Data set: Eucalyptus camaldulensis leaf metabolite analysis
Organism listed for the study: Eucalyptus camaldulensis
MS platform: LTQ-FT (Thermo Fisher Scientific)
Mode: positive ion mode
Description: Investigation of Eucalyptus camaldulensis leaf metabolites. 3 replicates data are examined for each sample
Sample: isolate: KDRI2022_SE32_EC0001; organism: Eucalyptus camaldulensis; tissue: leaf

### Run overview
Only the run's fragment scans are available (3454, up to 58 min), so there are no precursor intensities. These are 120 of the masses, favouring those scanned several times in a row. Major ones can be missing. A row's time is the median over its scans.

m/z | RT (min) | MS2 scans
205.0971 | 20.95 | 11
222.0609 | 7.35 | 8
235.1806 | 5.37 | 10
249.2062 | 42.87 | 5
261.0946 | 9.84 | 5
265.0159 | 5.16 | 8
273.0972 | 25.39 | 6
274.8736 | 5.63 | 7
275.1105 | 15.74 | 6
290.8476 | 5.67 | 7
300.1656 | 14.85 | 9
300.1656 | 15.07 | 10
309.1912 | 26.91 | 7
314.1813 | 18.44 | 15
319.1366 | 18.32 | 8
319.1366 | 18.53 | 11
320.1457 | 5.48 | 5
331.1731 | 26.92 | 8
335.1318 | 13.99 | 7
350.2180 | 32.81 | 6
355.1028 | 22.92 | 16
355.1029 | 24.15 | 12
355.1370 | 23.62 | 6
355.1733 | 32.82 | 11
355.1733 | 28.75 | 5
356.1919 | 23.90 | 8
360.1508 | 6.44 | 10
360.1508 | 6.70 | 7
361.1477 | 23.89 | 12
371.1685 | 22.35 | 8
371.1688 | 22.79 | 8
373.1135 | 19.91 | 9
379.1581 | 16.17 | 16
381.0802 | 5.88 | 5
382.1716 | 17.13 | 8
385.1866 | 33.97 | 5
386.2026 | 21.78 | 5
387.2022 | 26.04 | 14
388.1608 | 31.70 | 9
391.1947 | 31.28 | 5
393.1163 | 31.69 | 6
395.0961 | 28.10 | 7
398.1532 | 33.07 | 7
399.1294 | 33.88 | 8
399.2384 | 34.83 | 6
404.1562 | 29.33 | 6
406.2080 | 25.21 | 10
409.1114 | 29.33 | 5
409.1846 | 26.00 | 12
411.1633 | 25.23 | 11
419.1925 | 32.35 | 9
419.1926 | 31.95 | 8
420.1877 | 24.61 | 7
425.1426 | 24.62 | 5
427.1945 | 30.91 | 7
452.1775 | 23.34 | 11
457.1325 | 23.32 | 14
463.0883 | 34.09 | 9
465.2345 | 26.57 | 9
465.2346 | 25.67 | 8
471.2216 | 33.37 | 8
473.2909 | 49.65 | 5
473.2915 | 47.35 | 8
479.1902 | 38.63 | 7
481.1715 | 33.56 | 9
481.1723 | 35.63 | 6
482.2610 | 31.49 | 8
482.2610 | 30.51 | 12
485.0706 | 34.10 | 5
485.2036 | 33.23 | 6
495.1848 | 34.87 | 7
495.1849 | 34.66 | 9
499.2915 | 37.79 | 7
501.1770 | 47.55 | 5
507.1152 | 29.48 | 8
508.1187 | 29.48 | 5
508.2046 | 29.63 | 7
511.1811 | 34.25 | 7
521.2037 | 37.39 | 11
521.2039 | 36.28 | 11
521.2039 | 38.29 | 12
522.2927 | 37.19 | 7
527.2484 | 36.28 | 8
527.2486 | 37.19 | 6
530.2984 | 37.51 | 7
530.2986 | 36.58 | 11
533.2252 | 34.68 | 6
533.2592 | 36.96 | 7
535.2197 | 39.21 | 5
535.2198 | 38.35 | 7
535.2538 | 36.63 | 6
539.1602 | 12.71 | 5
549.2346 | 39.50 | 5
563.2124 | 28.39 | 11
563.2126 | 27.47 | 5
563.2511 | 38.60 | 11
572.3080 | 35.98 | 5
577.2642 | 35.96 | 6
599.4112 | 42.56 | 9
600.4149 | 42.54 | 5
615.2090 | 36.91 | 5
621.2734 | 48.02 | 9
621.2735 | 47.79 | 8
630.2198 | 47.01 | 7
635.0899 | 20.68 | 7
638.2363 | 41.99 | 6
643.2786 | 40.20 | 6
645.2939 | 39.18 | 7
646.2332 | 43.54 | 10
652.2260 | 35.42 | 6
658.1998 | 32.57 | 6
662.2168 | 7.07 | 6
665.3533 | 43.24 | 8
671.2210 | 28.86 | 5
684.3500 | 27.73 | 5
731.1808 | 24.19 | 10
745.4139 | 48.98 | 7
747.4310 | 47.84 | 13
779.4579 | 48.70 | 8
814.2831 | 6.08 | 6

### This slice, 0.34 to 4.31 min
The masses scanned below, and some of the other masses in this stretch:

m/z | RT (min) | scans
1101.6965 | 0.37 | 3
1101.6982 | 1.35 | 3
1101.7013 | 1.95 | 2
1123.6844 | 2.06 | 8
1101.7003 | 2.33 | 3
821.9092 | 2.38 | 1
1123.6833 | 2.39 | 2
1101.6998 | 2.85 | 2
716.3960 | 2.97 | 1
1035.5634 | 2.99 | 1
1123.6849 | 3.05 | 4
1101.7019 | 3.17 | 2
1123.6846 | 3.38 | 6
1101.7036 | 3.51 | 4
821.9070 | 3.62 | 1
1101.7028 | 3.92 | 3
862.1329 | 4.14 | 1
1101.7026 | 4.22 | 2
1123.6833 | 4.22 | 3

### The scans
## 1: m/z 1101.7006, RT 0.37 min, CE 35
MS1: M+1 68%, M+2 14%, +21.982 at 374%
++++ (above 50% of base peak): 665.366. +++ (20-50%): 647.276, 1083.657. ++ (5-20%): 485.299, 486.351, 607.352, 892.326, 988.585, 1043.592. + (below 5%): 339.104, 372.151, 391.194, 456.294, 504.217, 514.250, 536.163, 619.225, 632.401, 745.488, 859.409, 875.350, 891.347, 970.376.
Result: Tentatively Aureobasidin A, CCC(C)C1NC(=O)C2CCCN2C(=O)C(Cc2ccccc2)N(C)C(=O)C(Cc2ccccc2)NC(=O)C(C(C)C)N(C)C(=O)C(C(C)CC)OC(=O)C(C(C)(C)O)N(C)C(=O)C(CC(C)C)NC(=O)C(C(C)C)N(C)C1=O or a related isomer (C60H92N8O11, [M+H]+). This scan alone may not settle the call.

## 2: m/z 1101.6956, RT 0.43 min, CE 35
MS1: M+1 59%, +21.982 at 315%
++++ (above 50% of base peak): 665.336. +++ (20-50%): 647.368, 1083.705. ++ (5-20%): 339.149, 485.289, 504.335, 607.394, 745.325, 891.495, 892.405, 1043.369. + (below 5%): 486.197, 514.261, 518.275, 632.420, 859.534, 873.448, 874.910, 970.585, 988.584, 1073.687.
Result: Tentatively Aureobasidin A, CCC(C)C1NC(=O)C2CCCN2C(=O)C(Cc2ccccc2)N(C)C(=O)C(Cc2ccccc2)NC(=O)C(C(C)C)N(C)C(=O)C(C(C)CC)OC(=O)C(C(C)(C)O)N(C)C(=O)C(CC(C)C)NC(=O)C(C(C)C)N(C)C1=O or a related isomer (C60H92N8O11, [M+H]+). This scan alone may not settle the call.

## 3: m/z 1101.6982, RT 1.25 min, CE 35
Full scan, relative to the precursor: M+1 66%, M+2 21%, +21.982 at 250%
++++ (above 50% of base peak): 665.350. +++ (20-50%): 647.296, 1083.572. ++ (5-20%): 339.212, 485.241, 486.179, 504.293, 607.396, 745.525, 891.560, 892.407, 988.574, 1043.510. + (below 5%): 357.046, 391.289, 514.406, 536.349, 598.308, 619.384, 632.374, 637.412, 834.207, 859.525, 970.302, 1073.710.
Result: Tentatively Aureobasidin A, CCC(C)C1NC(=O)C2CCCN2C(=O)C(Cc2ccccc2)N(C)C(=O)C(Cc2ccccc2)NC(=O)C(C(C)C)N(C)C(=O)C(C(C)CC)OC(=O)C(C(C)(C)O)N(C)C(=O)C(CC(C)C)NC(=O)C(C(C)C)N(C)C1=O or a related isomer (C60H92N8O11, [M+H]+).
Annotated peaks:
  988.574: C53H78N7O11+

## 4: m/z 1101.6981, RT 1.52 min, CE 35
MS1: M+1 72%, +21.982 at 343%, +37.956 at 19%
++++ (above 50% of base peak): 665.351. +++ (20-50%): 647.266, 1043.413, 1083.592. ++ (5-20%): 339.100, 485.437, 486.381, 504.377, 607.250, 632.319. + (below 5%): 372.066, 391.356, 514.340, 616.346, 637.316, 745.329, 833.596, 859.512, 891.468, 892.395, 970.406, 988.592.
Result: Tentatively Aureobasidin A, CCC(C)C1NC(=O)C2CCCN2C(=O)C(Cc2ccccc2)N(C)C(=O)C(Cc2ccccc2)NC(=O)C(C(C)C)N(C)C(=O)C(C(C)CC)OC(=O)C(C(C)(C)O)N(C)C(=O)C(CC(C)C)NC(=O)C(C(C)C)N(C)C1=O or a related isomer (C60H92N8O11, [M+H]+).
Annotated peaks:
  891.468: C45H63N8O11+

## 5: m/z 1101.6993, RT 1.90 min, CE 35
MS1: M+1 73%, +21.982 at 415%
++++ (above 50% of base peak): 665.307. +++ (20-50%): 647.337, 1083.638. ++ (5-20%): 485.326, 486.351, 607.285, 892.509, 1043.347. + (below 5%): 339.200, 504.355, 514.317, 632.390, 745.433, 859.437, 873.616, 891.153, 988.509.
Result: Tentatively Aureobasidin A, CCC(C)C1NC(=O)C2CCCN2C(=O)C(Cc2ccccc2)N(C)C(=O)C(Cc2ccccc2)NC(=O)C(C(C)C)N(C)C(=O)C(C(C)CC)OC(=O)C(C(C)(C)O)N(C)C(=O)C(CC(C)C)NC(=O)C(C(C)C)N(C)C1=O or a related isomer (C60H92N8O11, [M+H]+).

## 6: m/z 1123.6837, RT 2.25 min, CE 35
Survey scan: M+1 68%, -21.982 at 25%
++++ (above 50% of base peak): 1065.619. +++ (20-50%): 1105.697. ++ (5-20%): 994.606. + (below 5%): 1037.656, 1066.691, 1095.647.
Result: Tentatively Aureobasidin A, CCC(C)C1NC(=O)C2CCCN2C(=O)C(Cc2ccccc2)N(C)C(=O)C(Cc2ccccc2)NC(=O)C(C(C)C)N(C)C(=O)C(C(C)CC)OC(=O)C(C(C)(C)O)N(C)C(=O)C(CC(C)C)NC(=O)C(C(C)C)N(C)C1=O or a related isomer (C60H92N8O11, [M+Na]+). This ion alone may not settle the call.
Annotated peaks:
  1065.619: C58H86N6NaO11+

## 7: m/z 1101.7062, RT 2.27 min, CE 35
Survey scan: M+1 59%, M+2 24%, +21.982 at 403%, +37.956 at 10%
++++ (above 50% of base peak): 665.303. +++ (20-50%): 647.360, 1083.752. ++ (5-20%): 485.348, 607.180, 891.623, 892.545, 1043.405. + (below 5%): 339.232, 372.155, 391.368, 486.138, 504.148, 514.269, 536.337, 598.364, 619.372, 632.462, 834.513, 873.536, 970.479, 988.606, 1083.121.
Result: Tentatively Aureobasidin A, CCC(C)C1NC(=O)C2CCCN2C(=O)C(Cc2ccccc2)N(C)C(=O)C(Cc2ccccc2)NC(=O)C(C(C)C)N(C)C(=O)C(C(C)CC)OC(=O)C(C(C)(C)O)N(C)C(=O)C(CC(C)C)NC(=O)C(C(C)C)N(C)C1=O or a related isomer (C60H92N8O11, [M+H]+). This scan alone may not settle the call.
Annotated peaks:
  607.180: C28H27N6O10+

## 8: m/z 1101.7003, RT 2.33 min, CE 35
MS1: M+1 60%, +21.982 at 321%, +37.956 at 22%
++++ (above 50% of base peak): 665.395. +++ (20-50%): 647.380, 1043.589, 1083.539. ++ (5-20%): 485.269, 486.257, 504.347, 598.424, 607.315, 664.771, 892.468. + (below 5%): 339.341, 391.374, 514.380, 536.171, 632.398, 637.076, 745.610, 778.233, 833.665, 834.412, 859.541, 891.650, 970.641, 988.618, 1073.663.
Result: Tentatively Aureobasidin A, CCC(C)C1NC(=O)C2CCCN2C(=O)C(Cc2ccccc2)N(C)C(=O)C(Cc2ccccc2)NC(=O)C(C(C)C)N(C)C(=O)C(C(C)CC)OC(=O)C(C(C)(C)O)N(C)C(=O)C(CC(C)C)NC(=O)C(C(C)C)N(C)C1=O or a related isomer (C60H92N8O11, [M+H]+).

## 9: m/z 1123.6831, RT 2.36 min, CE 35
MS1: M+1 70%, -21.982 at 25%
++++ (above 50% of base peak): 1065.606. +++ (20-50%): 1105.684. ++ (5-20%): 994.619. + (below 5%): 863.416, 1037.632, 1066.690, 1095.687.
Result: Tentatively Aureobasidin A, CCC(C)C1NC(=O)C2CCCN2C(=O)C(Cc2ccccc2)N(C)C(=O)C(Cc2ccccc2)NC(=O)C(C(C)C)N(C)C(=O)C(C(C)CC)OC(=O)C(C(C)(C)O)N(C)C(=O)C(CC(C)C)NC(=O)C(C(C)C)N(C)C1=O or a related isomer (C60H92N8O11, [M+Na]+). This ion alone may not settle the call.
Annotated peaks:
  1065.606: C56H82N8NaO11+

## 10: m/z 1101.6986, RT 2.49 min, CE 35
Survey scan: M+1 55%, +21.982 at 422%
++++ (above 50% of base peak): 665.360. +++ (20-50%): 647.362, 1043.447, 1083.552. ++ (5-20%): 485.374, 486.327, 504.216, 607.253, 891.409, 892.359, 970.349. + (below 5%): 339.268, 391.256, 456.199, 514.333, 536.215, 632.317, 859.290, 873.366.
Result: Tentatively Aureobasidin A, CCC(C)C1NC(=O)C2CCCN2C(=O)C(Cc2ccccc2)N(C)C(=O)C(Cc2ccccc2)NC(=O)C(C(C)C)N(C)C(=O)C(C(C)CC)OC(=O)C(C(C)(C)O)N(C)C(=O)C(CC(C)C)NC(=O)C(C(C)C)N(C)C1=O or a related isomer (C60H92N8O11, [M+H]+).
Annotated peaks:
  339.268: C24H35O+

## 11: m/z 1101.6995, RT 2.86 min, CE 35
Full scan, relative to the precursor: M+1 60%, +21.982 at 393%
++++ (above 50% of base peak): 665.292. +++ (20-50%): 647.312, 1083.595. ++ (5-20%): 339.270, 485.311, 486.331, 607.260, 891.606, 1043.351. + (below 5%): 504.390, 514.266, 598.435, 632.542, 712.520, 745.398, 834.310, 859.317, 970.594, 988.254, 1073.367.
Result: Tentatively Aureobasidin A, CCC(C)C1NC(=O)C2CCCN2C(=O)C(Cc2ccccc2)N(C)C(=O)C(Cc2ccccc2)NC(=O)C(C(C)C)N(C)C(=O)C(C(C)CC)OC(=O)C(C(C)(C)O)N(C)C(=O)C(CC(C)C)NC(=O)C(C(C)C)N(C)C1=O or a related isomer (C60H92N8O11, [M+H]+).

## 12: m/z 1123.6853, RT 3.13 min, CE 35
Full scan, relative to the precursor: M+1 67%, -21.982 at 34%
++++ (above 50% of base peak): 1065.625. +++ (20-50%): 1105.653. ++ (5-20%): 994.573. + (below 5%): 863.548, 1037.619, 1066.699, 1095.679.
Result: Likely Aureobasidin A, CCC(C)C1NC(=O)C2CCCN2C(=O)C(Cc2ccccc2)N(C)C(=O)C(Cc2ccccc2)NC(=O)C(C(C)C)N(C)C(=O)C(C(C)CC)OC(=O)C(C(C)(C)O)N(C)C(=O)C(CC(C)C)NC(=O)C(C(C)C)N(C)C1=O or a close isomer (C60H92N8O11, [M+Na]+). This ion alone may not settle the call.

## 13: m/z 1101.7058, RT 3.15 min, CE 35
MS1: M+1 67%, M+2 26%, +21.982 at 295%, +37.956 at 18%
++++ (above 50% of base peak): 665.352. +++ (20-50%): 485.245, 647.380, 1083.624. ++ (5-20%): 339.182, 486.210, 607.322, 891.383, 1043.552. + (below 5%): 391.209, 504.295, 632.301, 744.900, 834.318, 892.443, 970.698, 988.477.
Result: Tentatively Aureobasidin A, CCC(C)C1NC(=O)C2CCCN2C(=O)C(Cc2ccccc2)N(C)C(=O)C(Cc2ccccc2)NC(=O)C(C(C)C)N(C)C(=O)C(C(C)CC)OC(=O)C(C(C)(C)O)N(C)C(=O)C(CC(C)C)NC(=O)C(C(C)C)N(C)C1=O or a related isomer (C60H92N8O11, [M+H]+). This scan alone may not settle the call.
Annotated peaks:
  970.698: C58H92N5O7+

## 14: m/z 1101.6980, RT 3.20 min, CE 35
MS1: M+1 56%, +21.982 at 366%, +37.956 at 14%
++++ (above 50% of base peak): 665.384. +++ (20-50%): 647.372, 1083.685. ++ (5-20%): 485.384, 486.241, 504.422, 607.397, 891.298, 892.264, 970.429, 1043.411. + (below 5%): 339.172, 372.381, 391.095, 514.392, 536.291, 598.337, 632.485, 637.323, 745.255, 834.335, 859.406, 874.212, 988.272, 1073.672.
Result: Tentatively Aureobasidin A, CCC(C)C1NC(=O)C2CCCN2C(=O)C(Cc2ccccc2)N(C)C(=O)C(Cc2ccccc2)NC(=O)C(C(C)C)N(C)C(=O)C(C(C)CC)OC(=O)C(C(C)(C)O)N(C)C(=O)C(CC(C)C)NC(=O)C(C(C)C)N(C)C1=O or a related isomer (C60H92N8O11, [M+H]+). Likely class: Peptidomimetics.
Annotated peaks:
  1083.685: C60H91N8O10+

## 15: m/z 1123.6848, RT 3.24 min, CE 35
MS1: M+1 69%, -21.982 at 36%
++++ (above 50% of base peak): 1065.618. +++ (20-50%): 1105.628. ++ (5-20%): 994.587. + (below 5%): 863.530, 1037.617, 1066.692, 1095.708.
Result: Tentatively Aureobasidin A, CCC(C)C1NC(=O)C2CCCN2C(=O)C(Cc2ccccc2)N(C)C(=O)C(Cc2ccccc2)NC(=O)C(C(C)C)N(C)C(=O)C(C(C)CC)OC(=O)C(C(C)(C)O)N(C)C(=O)C(CC(C)C)NC(=O)C(C(C)C)N(C)C1=O or a related isomer (C60H92N8O11, [M+Na]+). This ion alone may not settle the call.
Annotated peaks:
  1065.618: C58H86N6NaO11+

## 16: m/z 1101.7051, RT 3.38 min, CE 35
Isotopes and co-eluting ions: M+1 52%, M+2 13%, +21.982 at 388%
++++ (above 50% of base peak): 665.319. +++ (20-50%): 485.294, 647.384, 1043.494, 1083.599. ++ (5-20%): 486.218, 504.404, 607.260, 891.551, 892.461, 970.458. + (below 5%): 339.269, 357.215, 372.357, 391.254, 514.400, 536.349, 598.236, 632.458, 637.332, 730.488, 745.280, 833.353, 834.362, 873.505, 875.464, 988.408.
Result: Tentatively Aureobasidin A, CCC(C)C1NC(=O)C2CCCN2C(=O)C(Cc2ccccc2)N(C)C(=O)C(Cc2ccccc2)NC(=O)C(C(C)C)N(C)C(=O)C(C(C)CC)OC(=O)C(C(C)(C)O)N(C)C(=O)C(CC(C)C)NC(=O)C(C(C)C)N(C)C1=O or a related isomer (C60H92N8O11, [M+H]+). This scan alone may not settle the call.

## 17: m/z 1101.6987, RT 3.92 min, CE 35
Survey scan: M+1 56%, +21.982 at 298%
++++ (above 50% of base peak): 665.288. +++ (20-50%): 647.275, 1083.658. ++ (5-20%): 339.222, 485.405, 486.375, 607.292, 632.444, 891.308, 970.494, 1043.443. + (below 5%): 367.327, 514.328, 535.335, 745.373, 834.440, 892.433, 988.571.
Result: Tentatively Aureobasidin A, CCC(C)C1NC(=O)C2CCCN2C(=O)C(Cc2ccccc2)N(C)C(=O)C(Cc2ccccc2)NC(=O)C(C(C)C)N(C)C(=O)C(C(C)CC)OC(=O)C(C(C)(C)O)N(C)C(=O)C(CC(C)C)NC(=O)C(C(C)C)N(C)C1=O or a related isomer (C60H92N8O11, [M+H]+).

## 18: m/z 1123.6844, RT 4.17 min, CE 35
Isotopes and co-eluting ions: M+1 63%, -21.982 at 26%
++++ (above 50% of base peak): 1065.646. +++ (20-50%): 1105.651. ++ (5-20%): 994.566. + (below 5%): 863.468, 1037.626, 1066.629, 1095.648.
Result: Best ion formula, uncertain: C60H92N8NaO11+. This ion alone may not settle the call.

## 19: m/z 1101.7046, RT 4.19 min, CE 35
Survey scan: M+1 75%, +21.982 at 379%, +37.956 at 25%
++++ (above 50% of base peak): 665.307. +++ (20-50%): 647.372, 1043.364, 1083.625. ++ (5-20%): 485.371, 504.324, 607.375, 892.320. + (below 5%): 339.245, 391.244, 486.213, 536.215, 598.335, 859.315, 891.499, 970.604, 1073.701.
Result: Tentatively Aureobasidin A, CCC(C)C1NC(=O)C2CCCN2C(=O)C(Cc2ccccc2)N(C)C(=O)C(Cc2ccccc2)NC(=O)C(C(C)C)N(C)C(=O)C(C(C)CC)OC(=O)C(C(C)(C)O)N(C)C(=O)C(CC(C)C)NC(=O)C(C(C)C)N(C)C1=O or a related isomer (C60H92N8O11, [M+H]+). This scan alone may not settle the call.
Annotated peaks:
  891.499: C46H67N8O10+

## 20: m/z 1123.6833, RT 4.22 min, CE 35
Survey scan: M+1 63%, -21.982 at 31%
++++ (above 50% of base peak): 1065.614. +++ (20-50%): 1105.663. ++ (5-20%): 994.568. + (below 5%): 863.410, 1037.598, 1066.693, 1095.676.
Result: Tentatively Aureobasidin A, CCC(C)C1NC(=O)C2CCCN2C(=O)C(Cc2ccccc2)N(C)C(=O)C(Cc2ccccc2)NC(=O)C(C(C)C)N(C)C(=O)C(C(C)CC)OC(=O)C(C(C)(C)O)N(C)C(=O)C(CC(C)C)NC(=O)C(C(C)C)N(C)C1=O or a related isomer (C60H92N8O11, [M+Na]+). This ion alone may not settle the call.
Annotated peaks:
  1105.663: C60H90N8NaO10+

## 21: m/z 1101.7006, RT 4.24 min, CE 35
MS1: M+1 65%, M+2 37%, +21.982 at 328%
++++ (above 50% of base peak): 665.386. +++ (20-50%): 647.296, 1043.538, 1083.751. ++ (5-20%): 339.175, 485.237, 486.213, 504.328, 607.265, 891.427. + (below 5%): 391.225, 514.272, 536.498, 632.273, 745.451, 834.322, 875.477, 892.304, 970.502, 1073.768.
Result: Tentatively Aureobasidin A, CCC(C)C1NC(=O)C2CCCN2C(=O)C(Cc2ccccc2)N(C)C(=O)C(Cc2ccccc2)NC(=O)C(C(C)C)N(C)C(=O)C(C(C)CC)OC(=O)C(C(C)(C)O)N(C)C(=O)C(CC(C)C)NC(=O)C(C(C)C)N(C)C1=O or a related isomer (C60H92N8O11, [M+H]+).

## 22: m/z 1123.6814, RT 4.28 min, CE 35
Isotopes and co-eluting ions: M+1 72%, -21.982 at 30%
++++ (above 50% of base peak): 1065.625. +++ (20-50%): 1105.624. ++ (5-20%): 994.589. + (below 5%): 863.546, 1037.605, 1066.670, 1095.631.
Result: Tentatively Aureobasidin A, CCC(C)C1NC(=O)C2CCCN2C(=O)C(Cc2ccccc2)N(C)C(=O)C(Cc2ccccc2)NC(=O)C(C(C)C)N(C)C(=O)C(C(C)CC)OC(=O)C(C(C)(C)O)N(C)C(=O)C(CC(C)C)NC(=O)C(C(C)C)N(C)C1=O or a related isomer (C60H92N8O11, [M+Na]+). This ion alone may not settle the call.
Annotated peaks:
  1065.625: C58H86N6NaO11+

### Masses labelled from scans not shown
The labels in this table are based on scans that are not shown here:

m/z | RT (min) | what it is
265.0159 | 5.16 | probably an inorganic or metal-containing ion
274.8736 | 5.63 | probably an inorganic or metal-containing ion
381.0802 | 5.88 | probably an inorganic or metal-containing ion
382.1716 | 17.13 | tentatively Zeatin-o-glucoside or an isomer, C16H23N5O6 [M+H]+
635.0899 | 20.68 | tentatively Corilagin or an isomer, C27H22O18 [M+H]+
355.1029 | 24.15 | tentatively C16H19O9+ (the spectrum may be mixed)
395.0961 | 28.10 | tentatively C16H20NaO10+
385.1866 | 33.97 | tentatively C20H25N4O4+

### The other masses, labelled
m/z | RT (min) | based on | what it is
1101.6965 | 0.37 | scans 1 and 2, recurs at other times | tentatively Aureobasidin A or an isomer, C60H92N8O11 [M+H]+ (perhaps background, or a peak's tail)
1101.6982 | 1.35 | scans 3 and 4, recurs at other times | tentatively Aureobasidin A or an isomer, C60H92N8O11 [M+H]+ (perhaps background, or a peak's tail)
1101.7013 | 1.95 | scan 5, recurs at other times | tentatively Aureobasidin A or an isomer, C60H92N8O11 [M+H]+ (perhaps background, or a peak's tail)
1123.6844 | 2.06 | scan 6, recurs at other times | tentatively Aureobasidin A or an isomer, C60H92N8O11 [M+Na]+ (perhaps background, or a peak's tail)
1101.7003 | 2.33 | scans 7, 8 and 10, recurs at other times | tentatively Aureobasidin A or an isomer, C60H92N8O11 [M+H]+ (perhaps background, or a peak's tail)
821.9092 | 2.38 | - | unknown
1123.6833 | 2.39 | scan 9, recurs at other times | tentatively Aureobasidin A or an isomer, C60H92N8O11 [M+Na]+ (perhaps background, or a peak's tail)
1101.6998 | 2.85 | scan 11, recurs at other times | tentatively Aureobasidin A or an isomer, C60H92N8O11 [M+H]+ (perhaps background, or a peak's tail)
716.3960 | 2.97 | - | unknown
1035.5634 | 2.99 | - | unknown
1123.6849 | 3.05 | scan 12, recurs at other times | likely Aureobasidin A or an isomer, C60H92N8O11 [M+Na]+ (perhaps background, or a peak's tail)
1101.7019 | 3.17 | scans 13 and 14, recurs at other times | tentatively Aureobasidin A or an isomer, C60H92N8O11 [M+H]+ (perhaps background, or a peak's tail)
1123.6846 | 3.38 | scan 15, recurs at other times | tentatively Aureobasidin A or an isomer, C60H92N8O11 [M+Na]+ (perhaps background, or a peak's tail)
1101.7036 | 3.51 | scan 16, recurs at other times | tentatively Aureobasidin A or an isomer, C60H92N8O11 [M+H]+ (perhaps background, or a peak's tail)
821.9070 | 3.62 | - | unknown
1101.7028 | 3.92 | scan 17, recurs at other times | tentatively Aureobasidin A or an isomer, C60H92N8O11 [M+H]+ (perhaps background, or a peak's tail)
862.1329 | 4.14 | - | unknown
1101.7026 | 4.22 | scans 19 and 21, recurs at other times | tentatively Aureobasidin A or an isomer, C60H92N8O11 [M+H]+ (perhaps background, or a peak's tail)
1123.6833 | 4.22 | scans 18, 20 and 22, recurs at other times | tentatively Aureobasidin A or an isomer, C60H92N8O11 [M+Na]+ (perhaps background, or a peak's tail)
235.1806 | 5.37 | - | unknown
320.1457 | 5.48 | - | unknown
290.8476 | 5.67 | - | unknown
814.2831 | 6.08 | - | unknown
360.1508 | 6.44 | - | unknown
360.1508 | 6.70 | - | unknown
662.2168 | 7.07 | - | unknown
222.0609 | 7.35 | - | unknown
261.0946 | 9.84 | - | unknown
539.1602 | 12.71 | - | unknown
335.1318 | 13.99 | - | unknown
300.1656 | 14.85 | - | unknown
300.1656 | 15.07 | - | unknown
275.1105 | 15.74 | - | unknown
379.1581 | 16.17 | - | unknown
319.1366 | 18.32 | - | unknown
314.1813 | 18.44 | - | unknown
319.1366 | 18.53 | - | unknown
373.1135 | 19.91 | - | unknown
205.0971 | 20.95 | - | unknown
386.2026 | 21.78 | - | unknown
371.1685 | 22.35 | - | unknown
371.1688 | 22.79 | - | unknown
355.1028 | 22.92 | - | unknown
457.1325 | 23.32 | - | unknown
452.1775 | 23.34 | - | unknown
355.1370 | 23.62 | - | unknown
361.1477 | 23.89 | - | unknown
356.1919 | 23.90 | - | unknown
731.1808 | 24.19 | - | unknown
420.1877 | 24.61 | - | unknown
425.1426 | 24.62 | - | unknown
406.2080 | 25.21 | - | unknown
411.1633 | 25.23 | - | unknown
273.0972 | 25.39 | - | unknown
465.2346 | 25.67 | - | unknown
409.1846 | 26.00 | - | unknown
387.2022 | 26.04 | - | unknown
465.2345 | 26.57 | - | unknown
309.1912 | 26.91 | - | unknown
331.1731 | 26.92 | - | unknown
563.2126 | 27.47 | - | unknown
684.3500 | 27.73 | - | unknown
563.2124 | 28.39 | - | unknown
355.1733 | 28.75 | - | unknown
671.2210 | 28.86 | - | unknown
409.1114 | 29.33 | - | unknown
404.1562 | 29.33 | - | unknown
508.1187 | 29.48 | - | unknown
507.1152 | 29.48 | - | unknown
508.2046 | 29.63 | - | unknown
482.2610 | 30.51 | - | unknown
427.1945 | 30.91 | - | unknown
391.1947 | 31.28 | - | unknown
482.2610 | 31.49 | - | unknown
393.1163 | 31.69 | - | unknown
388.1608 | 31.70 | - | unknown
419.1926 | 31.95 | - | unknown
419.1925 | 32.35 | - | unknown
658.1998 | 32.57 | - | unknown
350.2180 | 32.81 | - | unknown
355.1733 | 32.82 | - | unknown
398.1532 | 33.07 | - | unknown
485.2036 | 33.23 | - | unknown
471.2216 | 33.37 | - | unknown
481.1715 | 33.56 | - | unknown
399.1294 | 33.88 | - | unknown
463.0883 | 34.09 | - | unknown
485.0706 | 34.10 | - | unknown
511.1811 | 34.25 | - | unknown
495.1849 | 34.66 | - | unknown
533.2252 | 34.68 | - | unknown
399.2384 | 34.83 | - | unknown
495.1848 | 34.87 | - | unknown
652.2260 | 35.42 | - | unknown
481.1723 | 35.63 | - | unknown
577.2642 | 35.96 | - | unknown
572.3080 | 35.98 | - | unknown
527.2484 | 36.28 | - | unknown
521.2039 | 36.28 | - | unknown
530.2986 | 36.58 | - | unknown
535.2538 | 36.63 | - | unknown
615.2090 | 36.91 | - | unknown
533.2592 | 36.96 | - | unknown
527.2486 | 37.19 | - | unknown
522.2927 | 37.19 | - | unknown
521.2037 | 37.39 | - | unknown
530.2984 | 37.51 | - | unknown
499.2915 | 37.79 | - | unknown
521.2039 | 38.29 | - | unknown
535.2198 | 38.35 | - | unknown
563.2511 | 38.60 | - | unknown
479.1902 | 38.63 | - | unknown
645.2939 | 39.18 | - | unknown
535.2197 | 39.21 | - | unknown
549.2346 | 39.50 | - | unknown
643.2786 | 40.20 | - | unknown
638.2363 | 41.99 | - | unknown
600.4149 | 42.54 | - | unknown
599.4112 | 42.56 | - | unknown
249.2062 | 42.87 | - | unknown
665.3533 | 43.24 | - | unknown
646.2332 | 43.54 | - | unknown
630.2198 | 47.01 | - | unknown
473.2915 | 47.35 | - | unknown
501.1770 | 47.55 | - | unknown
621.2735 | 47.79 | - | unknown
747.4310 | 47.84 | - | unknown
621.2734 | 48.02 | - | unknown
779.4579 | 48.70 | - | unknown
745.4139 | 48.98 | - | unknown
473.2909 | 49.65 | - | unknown